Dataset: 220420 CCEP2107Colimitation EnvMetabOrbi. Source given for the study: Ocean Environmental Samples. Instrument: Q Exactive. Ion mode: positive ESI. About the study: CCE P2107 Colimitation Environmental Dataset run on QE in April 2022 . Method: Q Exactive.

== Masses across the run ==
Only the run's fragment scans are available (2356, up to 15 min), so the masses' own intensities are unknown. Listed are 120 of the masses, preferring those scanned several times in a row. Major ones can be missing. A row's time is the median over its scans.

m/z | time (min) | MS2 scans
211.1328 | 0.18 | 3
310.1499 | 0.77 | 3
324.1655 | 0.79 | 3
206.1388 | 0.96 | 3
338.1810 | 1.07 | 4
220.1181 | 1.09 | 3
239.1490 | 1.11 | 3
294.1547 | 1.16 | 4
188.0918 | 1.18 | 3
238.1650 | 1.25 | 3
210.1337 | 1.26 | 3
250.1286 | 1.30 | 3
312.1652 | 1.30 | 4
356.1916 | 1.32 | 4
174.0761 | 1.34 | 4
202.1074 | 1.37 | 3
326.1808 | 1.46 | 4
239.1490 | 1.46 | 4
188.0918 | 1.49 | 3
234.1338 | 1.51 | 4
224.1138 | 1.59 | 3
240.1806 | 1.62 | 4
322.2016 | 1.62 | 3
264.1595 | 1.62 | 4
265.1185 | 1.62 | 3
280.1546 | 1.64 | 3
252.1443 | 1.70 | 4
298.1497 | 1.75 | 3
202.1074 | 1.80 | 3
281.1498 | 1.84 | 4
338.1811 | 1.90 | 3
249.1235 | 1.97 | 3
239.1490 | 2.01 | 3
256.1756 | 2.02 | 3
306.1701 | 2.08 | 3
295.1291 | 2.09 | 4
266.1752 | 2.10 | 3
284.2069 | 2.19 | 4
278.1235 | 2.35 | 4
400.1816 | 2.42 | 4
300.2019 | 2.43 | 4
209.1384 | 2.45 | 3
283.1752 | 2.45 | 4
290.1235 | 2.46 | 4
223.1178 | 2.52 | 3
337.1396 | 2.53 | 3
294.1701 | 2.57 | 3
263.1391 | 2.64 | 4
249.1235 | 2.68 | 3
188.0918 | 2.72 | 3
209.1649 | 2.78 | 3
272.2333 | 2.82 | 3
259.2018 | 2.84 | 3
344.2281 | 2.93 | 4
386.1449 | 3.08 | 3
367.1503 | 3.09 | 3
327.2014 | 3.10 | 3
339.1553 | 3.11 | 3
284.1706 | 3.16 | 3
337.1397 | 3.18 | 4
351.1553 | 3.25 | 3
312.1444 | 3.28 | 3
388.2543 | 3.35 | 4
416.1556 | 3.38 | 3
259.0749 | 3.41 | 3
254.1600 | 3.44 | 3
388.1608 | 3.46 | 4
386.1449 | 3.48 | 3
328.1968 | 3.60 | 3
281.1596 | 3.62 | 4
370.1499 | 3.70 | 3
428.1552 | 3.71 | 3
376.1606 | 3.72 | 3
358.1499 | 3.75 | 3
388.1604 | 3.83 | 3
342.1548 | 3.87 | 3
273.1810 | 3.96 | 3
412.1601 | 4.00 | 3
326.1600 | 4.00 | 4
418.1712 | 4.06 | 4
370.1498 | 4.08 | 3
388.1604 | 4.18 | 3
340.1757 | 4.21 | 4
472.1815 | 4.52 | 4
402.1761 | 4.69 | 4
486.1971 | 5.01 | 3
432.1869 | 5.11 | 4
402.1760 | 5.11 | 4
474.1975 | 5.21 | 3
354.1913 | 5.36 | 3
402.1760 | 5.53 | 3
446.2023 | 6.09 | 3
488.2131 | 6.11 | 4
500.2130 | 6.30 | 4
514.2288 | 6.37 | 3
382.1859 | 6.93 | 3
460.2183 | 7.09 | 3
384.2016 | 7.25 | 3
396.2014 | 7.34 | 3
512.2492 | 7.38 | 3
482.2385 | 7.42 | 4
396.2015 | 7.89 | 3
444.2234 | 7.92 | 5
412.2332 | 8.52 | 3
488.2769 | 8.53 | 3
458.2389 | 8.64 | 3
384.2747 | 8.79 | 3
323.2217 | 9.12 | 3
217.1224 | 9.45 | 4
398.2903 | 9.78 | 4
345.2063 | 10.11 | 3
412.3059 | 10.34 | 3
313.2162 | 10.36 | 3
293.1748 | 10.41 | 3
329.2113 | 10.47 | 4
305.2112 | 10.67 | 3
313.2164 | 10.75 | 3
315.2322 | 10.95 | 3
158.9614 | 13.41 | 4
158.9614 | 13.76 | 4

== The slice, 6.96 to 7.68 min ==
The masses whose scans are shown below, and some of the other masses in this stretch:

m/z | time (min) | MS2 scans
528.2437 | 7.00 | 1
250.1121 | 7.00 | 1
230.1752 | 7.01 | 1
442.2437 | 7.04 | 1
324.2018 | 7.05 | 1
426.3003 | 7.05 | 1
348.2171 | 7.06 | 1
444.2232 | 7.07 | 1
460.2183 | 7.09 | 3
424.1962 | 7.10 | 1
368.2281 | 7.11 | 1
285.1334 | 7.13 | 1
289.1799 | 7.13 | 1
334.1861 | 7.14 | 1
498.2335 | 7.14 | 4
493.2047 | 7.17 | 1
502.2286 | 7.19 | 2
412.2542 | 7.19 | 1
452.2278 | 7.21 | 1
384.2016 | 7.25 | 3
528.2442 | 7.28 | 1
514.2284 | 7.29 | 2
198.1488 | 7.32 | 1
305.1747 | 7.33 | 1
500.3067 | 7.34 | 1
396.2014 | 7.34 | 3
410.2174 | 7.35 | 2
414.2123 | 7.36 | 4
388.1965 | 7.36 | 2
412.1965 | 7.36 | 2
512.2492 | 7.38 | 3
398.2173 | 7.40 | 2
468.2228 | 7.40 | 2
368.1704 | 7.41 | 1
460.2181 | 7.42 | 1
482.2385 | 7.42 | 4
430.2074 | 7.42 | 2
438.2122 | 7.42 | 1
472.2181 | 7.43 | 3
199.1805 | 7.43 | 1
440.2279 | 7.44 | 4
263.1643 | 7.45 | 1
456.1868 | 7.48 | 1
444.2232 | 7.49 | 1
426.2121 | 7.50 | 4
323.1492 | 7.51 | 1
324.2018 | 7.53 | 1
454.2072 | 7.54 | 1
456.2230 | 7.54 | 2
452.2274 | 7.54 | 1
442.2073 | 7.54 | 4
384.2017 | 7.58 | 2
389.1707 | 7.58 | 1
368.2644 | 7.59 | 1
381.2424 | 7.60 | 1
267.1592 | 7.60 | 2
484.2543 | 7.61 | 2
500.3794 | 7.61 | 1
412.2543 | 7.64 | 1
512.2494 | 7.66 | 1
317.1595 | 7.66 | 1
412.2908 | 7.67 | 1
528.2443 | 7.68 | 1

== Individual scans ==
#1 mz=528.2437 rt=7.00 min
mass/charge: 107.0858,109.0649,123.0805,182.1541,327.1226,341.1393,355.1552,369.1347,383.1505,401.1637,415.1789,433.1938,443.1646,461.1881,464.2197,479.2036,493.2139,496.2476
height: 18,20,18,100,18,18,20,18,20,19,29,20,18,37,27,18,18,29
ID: Small ions: 123.0805 C8H11O+, 109.0649 C7H9O+, 107.0858 C8H11+.

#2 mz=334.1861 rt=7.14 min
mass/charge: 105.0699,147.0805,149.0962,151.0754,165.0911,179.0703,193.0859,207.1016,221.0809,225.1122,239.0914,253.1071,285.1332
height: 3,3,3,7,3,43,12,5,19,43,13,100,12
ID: C15H28NO7+; most likely C15H24O7 as [M+NH4]+. No structure assigned. (p = 0.97).
Peak formulas, by exact mass:
- 151.0754 C9H11O2+
- 179.0703 C10H11O3+
- 207.1016 C12H15O3+
- 221.0809 C12H13O4+
- 225.1122 C12H17O4+
- 239.0914 C12H15O5+
- 253.1071 C13H17O5+
- 285.1332 C14H21O6+

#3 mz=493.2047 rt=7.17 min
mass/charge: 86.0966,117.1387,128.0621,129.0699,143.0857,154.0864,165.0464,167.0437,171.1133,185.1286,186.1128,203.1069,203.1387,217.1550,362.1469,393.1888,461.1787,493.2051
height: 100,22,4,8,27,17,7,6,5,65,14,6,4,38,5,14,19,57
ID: Precursor loses CH4O to 461.1787. Small ions: 171.1133 C8H15N2O2+, 154.0864 C8H12NO2+, 143.0857 C11H11+, 129.0699 C10H9+, 117.1387 C6H17N2+, 86.0966 C5H12N+. Candidate ion formulas, none certain: C21H29N6O8+, score 0.09.

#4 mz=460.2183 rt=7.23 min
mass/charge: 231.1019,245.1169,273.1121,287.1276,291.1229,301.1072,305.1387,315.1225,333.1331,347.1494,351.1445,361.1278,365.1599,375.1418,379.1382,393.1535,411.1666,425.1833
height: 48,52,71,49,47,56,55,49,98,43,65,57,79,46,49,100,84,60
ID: C21H34NO10+; most likely C21H30O10 as [M+NH4]+. No structure assigned. (p = 0.89).
Peak formulas, by exact mass:
- 231.1019 C14H15O3+
- 245.1169 C15H17O3+
- 315.1225 C18H19O5+
- 333.1331 C18H21O6+
- 347.1494 C19H23O6+
- 351.1445 C18H23O7+
- 361.1278 C19H21O7+
- 365.1599 C19H25O7+
- 379.1382 C19H23O8+

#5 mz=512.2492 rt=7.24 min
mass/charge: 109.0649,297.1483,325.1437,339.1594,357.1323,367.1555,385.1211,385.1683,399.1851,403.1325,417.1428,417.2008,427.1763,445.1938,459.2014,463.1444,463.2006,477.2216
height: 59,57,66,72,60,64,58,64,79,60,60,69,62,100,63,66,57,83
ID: Composition C25H38NO10+; not identified further. A better scan would help confirm this.

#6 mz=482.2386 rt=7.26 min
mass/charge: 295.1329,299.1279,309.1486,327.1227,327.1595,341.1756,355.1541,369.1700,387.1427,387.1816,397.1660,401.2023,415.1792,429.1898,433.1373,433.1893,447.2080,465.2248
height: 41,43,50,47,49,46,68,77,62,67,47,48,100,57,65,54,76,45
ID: C24H36NO9+; most likely C24H32O9 as [M+NH4]+. No structure assigned.

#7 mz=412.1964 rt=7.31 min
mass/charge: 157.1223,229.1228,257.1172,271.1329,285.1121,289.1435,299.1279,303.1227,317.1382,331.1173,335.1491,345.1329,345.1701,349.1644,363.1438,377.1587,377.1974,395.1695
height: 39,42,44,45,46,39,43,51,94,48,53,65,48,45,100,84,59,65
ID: Precursor loses NH3 to 395.1695, H2O + NH3 to 377.1587. Candidate ion formulas, none certain: C20H30NO8+, score 0.84. Under C20H30NO8+: assigned product ions: 395.1695 C20H27O8+, 377.1587 C20H25O7+, 363.1438 C19H23O7+, 349.1644 C19H25O6+, 345.1329 C19H21O6+, 335.1491 C18H23O6+, 331.1173 C18H19O6+, 317.1382 C18H21O5+, 303.1227 C17H19O5+, 299.1279 C18H19O4+, 289.1435 C17H21O4+, 285.1121 C17H17O4+, 271.1329 C17H19O3+, 229.1228 C15H17O2+, 157.1223 C9H17O2+.

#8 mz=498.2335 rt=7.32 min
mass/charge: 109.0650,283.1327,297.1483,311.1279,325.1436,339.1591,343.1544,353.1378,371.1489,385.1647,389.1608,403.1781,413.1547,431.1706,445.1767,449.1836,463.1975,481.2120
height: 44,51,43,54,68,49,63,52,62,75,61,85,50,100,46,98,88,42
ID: C24H36NO10+; most likely C24H32O10 as [M+NH4]+. No structure assigned. (p = 0.85).
Peak formulas, by exact mass:
- 109.0650 C7H9O+
- 339.1591 C21H23O4+
- 353.1378 C21H21O5+
- 371.1489 C21H23O6+
- 385.1647 C22H25O6+
- 389.1608 C21H25O7+
- 431.1706 C23H27O8+
- 463.1975 C24H31O9+ (loss of H2O + NH3)

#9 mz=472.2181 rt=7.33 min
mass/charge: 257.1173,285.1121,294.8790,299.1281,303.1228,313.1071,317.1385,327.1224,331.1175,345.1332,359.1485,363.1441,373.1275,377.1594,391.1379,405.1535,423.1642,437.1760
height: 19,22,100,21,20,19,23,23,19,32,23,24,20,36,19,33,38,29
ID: C22H34NO10+; most likely C22H30O10 as [M+NH4]+. No structure assigned. (p = 0.98).
Peak formulas, by exact mass:
- 257.1173 C16H17O3+
- 327.1224 C19H19O5+
- 345.1332 C19H21O6+
- 359.1485 C20H23O6+
- 363.1441 C19H23O7+
- 373.1275 C20H21O7+
- 377.1594 C20H25O7+
- 405.1535 C21H25O8+
- 423.1642 C21H27O9+

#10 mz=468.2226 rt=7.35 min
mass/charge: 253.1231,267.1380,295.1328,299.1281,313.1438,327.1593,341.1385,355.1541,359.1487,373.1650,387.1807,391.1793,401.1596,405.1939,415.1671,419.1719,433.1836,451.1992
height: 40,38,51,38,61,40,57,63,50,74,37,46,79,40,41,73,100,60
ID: C23H34NO9+; most likely C23H30O9 as [M+NH4]+. No structure assigned. (p = 0.97).
Peak formulas, by exact mass:
- 253.1231 C17H17O2+
- 327.1593 C20H23O4+
- 341.1385 C20H21O5+
- 355.1541 C21H23O5+
- 359.1487 C20H23O6+
- 373.1650 C21H25O6+
- 387.1807 C22H27O6+
- 401.1596 C22H25O7+

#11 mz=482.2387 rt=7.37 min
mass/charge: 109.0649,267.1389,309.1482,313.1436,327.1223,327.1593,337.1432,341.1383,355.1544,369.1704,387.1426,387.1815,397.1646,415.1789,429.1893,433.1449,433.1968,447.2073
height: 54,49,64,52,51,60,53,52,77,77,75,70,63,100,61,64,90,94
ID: Composition C24H36NO9+; not identified further.

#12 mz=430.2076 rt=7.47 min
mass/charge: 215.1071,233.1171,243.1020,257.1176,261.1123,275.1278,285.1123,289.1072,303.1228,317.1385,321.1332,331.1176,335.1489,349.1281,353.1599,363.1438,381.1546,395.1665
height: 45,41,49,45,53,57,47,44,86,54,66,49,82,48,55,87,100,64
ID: C20H32NO9+; most likely C20H28O9 as [M+NH4]+. No structure assigned. (p = 0.98).
Peak formulas, by exact mass:
- 215.1071 C14H15O2+
- 233.1171 C14H17O3+
- 285.1123 C17H17O4+
- 303.1228 C17H19O5+
- 317.1385 C18H21O5+
- 321.1332 C17H21O6+
- 331.1176 C18H19O6+
- 335.1489 C18H23O6+
- 349.1281 C18H21O7+
- 353.1599 C18H25O7+ (loss of C2H7NO2)
- 363.1438 C19H23O7+
- 381.1546 C19H25O8+

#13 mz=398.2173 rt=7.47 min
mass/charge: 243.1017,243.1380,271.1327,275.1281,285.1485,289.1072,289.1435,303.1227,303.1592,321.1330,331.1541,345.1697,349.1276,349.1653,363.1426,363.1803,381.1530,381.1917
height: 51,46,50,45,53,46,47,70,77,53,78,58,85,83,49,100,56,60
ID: C20H32NO7+; most likely C20H28O7 as [M+NH4]+. No structure assigned. (p = 1.00).
Peak formulas, by exact mass:
- 271.1327 C17H19O3+
- 285.1485 C18H21O3+
- 289.1435 C17H21O4+
- 303.1227 C17H19O5+
- 303.1592 C18H23O4+
- 321.1330 C17H21O6+
- 331.1541 C19H23O5+
- 345.1697 C20H25O5+ (loss of 2 H2O + NH3)
- 349.1653 C19H25O6+
- 363.1803 C20H27O6+ (loss of H2O + NH3)
- 381.1917 C20H29O7+ (loss of NH3)

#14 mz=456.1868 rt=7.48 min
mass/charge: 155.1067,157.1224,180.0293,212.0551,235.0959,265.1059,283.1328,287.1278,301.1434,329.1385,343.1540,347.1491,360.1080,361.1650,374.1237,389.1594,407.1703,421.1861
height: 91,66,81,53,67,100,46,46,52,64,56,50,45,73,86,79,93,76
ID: Ion formula probably C21H30NO10+. (p = 0.52).
Peak formulas, by exact mass:
- 155.1067 C9H15O2+
- 157.1224 C9H17O2+
- 180.0293 C8H6NO4+
- 212.0551 C9H10NO5+
- 235.0959 C13H15O4+
- 283.1328 C18H19O3+
- 287.1278 C17H19O4+
- 301.1434 C18H21O4+
- 329.1385 C19H21O5+
- 343.1540 C20H23O5+
- 347.1491 C19H23O6+
- 360.1080 C18H18NO7+
- 361.1650 C20H25O6+ (loss of CH5NO4)
- 374.1237 C19H20NO7+

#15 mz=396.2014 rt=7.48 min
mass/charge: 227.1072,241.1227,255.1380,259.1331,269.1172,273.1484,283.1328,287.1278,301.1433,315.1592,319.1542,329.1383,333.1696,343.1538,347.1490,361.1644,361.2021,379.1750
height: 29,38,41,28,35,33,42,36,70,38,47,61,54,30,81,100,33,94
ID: C20H30NO7+; most likely C20H26O7 as [M+NH4]+. No structure assigned. (p = 0.98).
Peak formulas, by exact mass:
- 255.1380 C17H19O2+
- 259.1331 C16H19O3+
- 269.1172 C17H17O3+
- 273.1484 C17H21O3+
- 283.1328 C18H19O3+
- 287.1278 C17H19O4+
- 301.1433 C18H21O4+
- 315.1592 C19H23O4+
- 319.1542 C18H23O5+ (loss of C2H7NO2)
- 329.1383 C19H21O5+
- 333.1696 C19H25O5+ (loss of CH5NO2)
- 343.1538 C20H23O5+ (loss of 2 H2O + NH3)
- 347.1490 C19H23O6+
- 361.1644 C20H25O6+ (loss of H2O + NH3)
- 379.1750 C20H27O7+ (loss of NH3)

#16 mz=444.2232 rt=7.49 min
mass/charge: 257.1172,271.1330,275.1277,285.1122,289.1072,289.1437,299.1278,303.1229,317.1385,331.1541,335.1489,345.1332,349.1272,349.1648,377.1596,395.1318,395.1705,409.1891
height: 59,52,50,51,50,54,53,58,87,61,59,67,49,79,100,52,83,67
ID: C21H34NO9+; most likely C21H30O9 as [M+NH4]+. No structure assigned. (p = 0.99).
Peak formulas, by exact mass:
- 299.1278 C18H19O4+
- 317.1385 C18H21O5+
- 331.1541 C19H23O5+
- 335.1489 C18H23O6+
- 345.1332 C19H21O6+
- 349.1648 C19H25O6+
- 377.1596 C20H25O7+
- 395.1705 C20H27O8+

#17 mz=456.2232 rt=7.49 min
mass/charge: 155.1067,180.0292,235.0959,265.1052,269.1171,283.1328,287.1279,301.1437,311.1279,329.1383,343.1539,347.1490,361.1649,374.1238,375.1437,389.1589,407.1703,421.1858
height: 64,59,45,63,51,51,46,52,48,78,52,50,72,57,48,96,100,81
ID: Composition C22H34NO9+; not identified further. (p = 0.99).
Peak formulas, by exact mass:
- 155.1067 C9H15O2+
- 180.0292 C8H6NO4+
- 235.0959 C13H15O4+
- 311.1279 C19H19O4+
- 329.1383 C19H21O5+
- 343.1539 C20H23O5+
- 347.1490 C19H23O6+
- 361.1649 C20H25O6+
- 375.1437 C20H23O7+
- 389.1589 C21H25O7+
- 407.1703 C21H27O8+
- 421.1858 C22H29O8+ (loss of H2O + NH3)

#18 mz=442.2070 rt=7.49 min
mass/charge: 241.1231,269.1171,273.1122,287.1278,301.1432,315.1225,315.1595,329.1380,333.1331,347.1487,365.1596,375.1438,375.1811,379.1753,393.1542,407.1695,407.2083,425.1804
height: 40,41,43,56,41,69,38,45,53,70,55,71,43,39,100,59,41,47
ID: C21H32NO9+; most likely C21H28O9 as [M+NH4]+. No structure assigned. (p = 0.99).
Peak formulas, by exact mass:
- 241.1231 C16H17O2+
- 301.1432 C18H21O4+
- 315.1225 C18H19O5+
- 315.1595 C19H23O4+
- 329.1380 C19H21O5+
- 333.1331 C18H21O6+
- 347.1487 C19H23O6+
- 365.1596 C19H25O7+ (loss of C2H7NO2)
- 375.1438 C20H23O7+
- 379.1753 C20H27O7+ (loss of CH5NO2)
- 393.1542 C20H25O8+
- 407.1695 C21H27O8+ (loss of H2O + NH3)
- 425.1804 C21H29O9+ (loss of NH3)

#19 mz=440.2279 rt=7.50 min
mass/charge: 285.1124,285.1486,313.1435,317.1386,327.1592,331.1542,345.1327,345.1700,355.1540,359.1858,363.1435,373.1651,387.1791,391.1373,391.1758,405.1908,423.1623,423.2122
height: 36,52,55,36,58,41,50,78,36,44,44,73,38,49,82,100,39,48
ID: C22H34NO8+; most likely C22H30O8 as [M+NH4]+. No structure assigned. (p = 0.99).
Peak formulas, by exact mass:
- 313.1435 C19H21O4+
- 327.1592 C20H23O4+
- 331.1542 C19H23O5+
- 345.1327 C19H21O6+
- 345.1700 C20H25O5+
- 355.1540 C21H23O5+
- 359.1858 C21H27O5+
- 363.1435 C19H23O7+
- 373.1651 C21H25O6+
- 391.1758 C21H27O7+
- 405.1908 C22H29O7+ (loss of H2O + NH3)

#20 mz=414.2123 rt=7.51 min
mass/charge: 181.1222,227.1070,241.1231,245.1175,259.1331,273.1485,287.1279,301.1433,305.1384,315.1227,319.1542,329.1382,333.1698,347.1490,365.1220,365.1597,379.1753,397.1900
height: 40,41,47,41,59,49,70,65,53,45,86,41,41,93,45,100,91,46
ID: C20H32NO8+; most likely C20H28O8 as [M+NH4]+. No structure assigned. (p = 0.98).
Peak formulas, by exact mass:
- 181.1222 C11H17O2+
- 227.1070 C15H15O2+
- 273.1485 C17H21O3+
- 287.1279 C17H19O4+
- 301.1433 C18H21O4+
- 305.1384 C17H21O5+
- 315.1227 C18H19O5+
- 319.1542 C18H23O5+
- 329.1382 C19H21O5+
- 333.1698 C19H25O5+
- 347.1490 C19H23O6+
- 365.1597 C19H25O7+
- 379.1753 C20H27O7+ (loss of H2O + NH3)

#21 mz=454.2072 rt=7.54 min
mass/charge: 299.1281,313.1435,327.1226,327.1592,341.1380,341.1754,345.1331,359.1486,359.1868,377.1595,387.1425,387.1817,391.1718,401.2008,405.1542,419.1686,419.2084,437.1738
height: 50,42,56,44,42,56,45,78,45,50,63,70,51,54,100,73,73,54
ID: C22H32NO9+; most likely C22H28O9 as [M+NH4]+. No structure assigned. (p = 0.96).
Peak formulas, by exact mass:
- 313.1435 C19H21O4+
- 327.1226 C19H19O5+
- 327.1592 C20H23O4+
- 341.1380 C20H21O5+
- 341.1754 C21H25O4+
- 345.1331 C19H21O6+
- 359.1486 C20H23O6+
- 377.1595 C20H25O7+ (loss of C2H7NO2)
- 405.1542 C21H25O8+

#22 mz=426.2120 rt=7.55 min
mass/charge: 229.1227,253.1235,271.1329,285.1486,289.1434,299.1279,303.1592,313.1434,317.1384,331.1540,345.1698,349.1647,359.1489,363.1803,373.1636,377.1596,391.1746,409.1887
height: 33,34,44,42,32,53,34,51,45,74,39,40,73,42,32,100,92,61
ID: C21H32NO8+; most likely C21H28O8 as [M+NH4]+. No structure assigned. (p = 0.97).
Peak formulas, by exact mass:
- 229.1227 C15H17O2+
- 285.1486 C18H21O3+
- 289.1434 C17H21O4+
- 299.1279 C18H19O4+
- 303.1592 C18H23O4+
- 313.1434 C19H21O4+
- 317.1384 C18H21O5+
- 331.1540 C19H23O5+
- 345.1698 C20H25O5+
- 349.1647 C19H25O6+ (loss of C2H7NO2)
- 359.1489 C20H23O6+
- 363.1803 C20H27O6+ (loss of CH5NO2)
- 377.1596 C20H25O7+
- 391.1746 C21H27O7+ (loss of H2O + NH3)

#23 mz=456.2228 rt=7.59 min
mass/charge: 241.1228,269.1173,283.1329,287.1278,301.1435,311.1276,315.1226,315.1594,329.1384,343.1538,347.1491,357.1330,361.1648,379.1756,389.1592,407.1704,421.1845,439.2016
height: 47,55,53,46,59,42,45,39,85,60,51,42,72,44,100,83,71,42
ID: C22H34NO9+; most likely C22H30O9 as [M+NH4]+. No structure assigned. (p = 0.98).
Peak formulas, by exact mass:
- 241.1228 C16H17O2+
- 311.1276 C19H19O4+
- 315.1594 C19H23O4+
- 329.1384 C19H21O5+
- 343.1538 C20H23O5+
- 347.1491 C19H23O6+
- 357.1330 C20H21O6+
- 361.1648 C20H25O6+
- 379.1756 C20H27O7+ (loss of C2H7NO2)
- 389.1592 C21H25O7+
- 407.1704 C21H27O8+

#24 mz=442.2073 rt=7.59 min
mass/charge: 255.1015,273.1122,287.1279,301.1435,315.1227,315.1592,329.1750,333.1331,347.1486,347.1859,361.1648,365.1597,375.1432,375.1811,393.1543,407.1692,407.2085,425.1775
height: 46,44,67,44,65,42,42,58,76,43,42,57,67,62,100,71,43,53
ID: C21H32NO9+; most likely C21H28O9 as [M+NH4]+. No structure assigned. (p = 0.96).
Peak formulas, by exact mass:
- 301.1435 C18H21O4+
- 315.1227 C18H19O5+
- 315.1592 C19H23O4+
- 329.1750 C20H25O4+
- 333.1331 C18H21O6+
- 347.1486 C19H23O6+
- 347.1859 C20H27O5+ (loss of CH5NO4)
- 361.1648 C20H25O6+
- 365.1597 C19H25O7+ (loss of C2H7NO2)
- 375.1432 C20H23O7+
- 393.1543 C20H25O8+
- 407.1692 C21H27O8+ (loss of H2O + NH3)

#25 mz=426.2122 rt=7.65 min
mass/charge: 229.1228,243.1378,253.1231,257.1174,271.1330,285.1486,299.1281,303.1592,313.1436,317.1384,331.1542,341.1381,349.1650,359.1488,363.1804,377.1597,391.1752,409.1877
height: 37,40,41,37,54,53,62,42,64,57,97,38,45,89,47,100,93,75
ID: C21H32NO8+; most likely C21H28O8 as [M+NH4]+. No structure assigned. (p = 0.97).
Peak formulas, by exact mass:
- 229.1228 C15H17O2+
- 243.1378 C16H19O2+
- 285.1486 C18H21O3+
- 299.1281 C18H19O4+
- 303.1592 C18H23O4+
- 313.1436 C19H21O4+
- 317.1384 C18H21O5+
- 331.1542 C19H23O5+
- 341.1381 C20H21O5+
- 349.1650 C19H25O6+ (loss of C2H7NO2)
- 359.1488 C20H23O6+
- 363.1804 C20H27O6+ (loss of CH5NO2)
- 377.1597 C20H25O7+
- 391.1752 C21H27O7+ (loss of H2O + NH3)

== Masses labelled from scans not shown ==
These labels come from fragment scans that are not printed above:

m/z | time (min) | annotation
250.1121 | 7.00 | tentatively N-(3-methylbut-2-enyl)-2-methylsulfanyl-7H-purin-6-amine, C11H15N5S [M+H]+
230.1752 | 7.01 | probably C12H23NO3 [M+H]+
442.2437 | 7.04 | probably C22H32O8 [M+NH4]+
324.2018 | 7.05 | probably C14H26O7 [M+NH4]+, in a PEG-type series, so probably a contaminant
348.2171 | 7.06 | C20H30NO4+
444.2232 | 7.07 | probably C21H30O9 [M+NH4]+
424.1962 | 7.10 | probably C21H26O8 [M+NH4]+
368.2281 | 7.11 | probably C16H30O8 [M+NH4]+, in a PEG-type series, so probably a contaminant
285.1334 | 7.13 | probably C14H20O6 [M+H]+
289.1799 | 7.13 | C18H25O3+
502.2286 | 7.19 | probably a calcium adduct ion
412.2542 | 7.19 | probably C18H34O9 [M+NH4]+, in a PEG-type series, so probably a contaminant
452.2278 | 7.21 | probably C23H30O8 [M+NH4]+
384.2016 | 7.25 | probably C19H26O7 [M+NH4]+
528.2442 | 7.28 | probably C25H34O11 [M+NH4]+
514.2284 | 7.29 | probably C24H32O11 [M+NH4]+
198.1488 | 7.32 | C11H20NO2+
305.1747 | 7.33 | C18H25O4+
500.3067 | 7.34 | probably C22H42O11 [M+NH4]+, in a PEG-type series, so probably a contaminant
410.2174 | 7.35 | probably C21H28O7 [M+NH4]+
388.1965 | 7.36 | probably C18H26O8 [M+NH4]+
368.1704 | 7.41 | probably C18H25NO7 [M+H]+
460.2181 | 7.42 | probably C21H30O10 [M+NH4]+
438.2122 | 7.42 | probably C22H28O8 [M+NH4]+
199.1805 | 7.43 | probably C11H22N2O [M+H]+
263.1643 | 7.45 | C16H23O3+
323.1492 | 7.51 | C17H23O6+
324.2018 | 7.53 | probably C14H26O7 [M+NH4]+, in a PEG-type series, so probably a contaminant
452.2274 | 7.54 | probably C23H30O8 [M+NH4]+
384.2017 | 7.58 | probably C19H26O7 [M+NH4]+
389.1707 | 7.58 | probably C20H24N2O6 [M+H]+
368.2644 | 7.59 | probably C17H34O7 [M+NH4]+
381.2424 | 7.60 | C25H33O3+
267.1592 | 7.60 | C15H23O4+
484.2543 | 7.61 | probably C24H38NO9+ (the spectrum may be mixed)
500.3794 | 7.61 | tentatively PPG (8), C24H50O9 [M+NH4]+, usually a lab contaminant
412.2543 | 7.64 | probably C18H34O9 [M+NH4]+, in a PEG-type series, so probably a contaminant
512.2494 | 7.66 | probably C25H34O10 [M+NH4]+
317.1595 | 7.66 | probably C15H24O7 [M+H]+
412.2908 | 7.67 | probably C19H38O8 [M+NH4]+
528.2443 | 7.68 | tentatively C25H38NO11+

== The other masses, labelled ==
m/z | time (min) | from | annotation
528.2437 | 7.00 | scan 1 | unknown
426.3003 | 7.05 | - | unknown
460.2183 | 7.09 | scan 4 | probably C21H30O10 [M+NH4]+
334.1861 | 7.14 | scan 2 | probably C15H24O7 [M+NH4]+
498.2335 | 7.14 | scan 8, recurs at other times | probably C24H32O10 [M+NH4]+ (perhaps background, or a peak's tail)
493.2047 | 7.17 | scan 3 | unknown
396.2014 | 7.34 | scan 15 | probably C20H26O7 [M+NH4]+
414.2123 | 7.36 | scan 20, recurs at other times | probably C20H28O8 [M+NH4]+ (perhaps background, or a peak's tail)
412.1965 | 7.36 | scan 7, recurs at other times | unknown (perhaps background, or a peak's tail)
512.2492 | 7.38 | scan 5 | probably C25H38NO10+
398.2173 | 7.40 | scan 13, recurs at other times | probably C20H28O7 [M+NH4]+ (perhaps background, or a peak's tail)
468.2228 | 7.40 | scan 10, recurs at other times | probably C23H30O9 [M+NH4]+ (perhaps background, or a peak's tail)
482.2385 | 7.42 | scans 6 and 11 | probably C24H32O9 [M+NH4]+
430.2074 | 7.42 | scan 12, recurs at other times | probably C20H28O9 [M+NH4]+ (perhaps background, or a peak's tail)
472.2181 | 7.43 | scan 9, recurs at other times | probably C22H30O10 [M+NH4]+ (perhaps background, or a peak's tail)
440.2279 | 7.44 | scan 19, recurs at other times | probably C22H30O8 [M+NH4]+ (perhaps background, or a peak's tail)
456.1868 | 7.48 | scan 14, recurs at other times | tentatively C21H30NO10+ (perhaps background, or a peak's tail)
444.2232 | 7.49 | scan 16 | probably C21H30O9 [M+NH4]+
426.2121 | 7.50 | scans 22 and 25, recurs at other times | probably C21H28O8 [M+NH4]+ (perhaps background, or a peak's tail)
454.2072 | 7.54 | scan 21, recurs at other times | probably C22H28O9 [M+NH4]+ (perhaps background, or a peak's tail)
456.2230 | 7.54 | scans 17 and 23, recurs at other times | probably C22H30O9 [M+NH4]+ (perhaps background, or a peak's tail)
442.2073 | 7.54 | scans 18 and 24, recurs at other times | probably C21H28O9 [M+NH4]+ (perhaps background, or a peak's tail)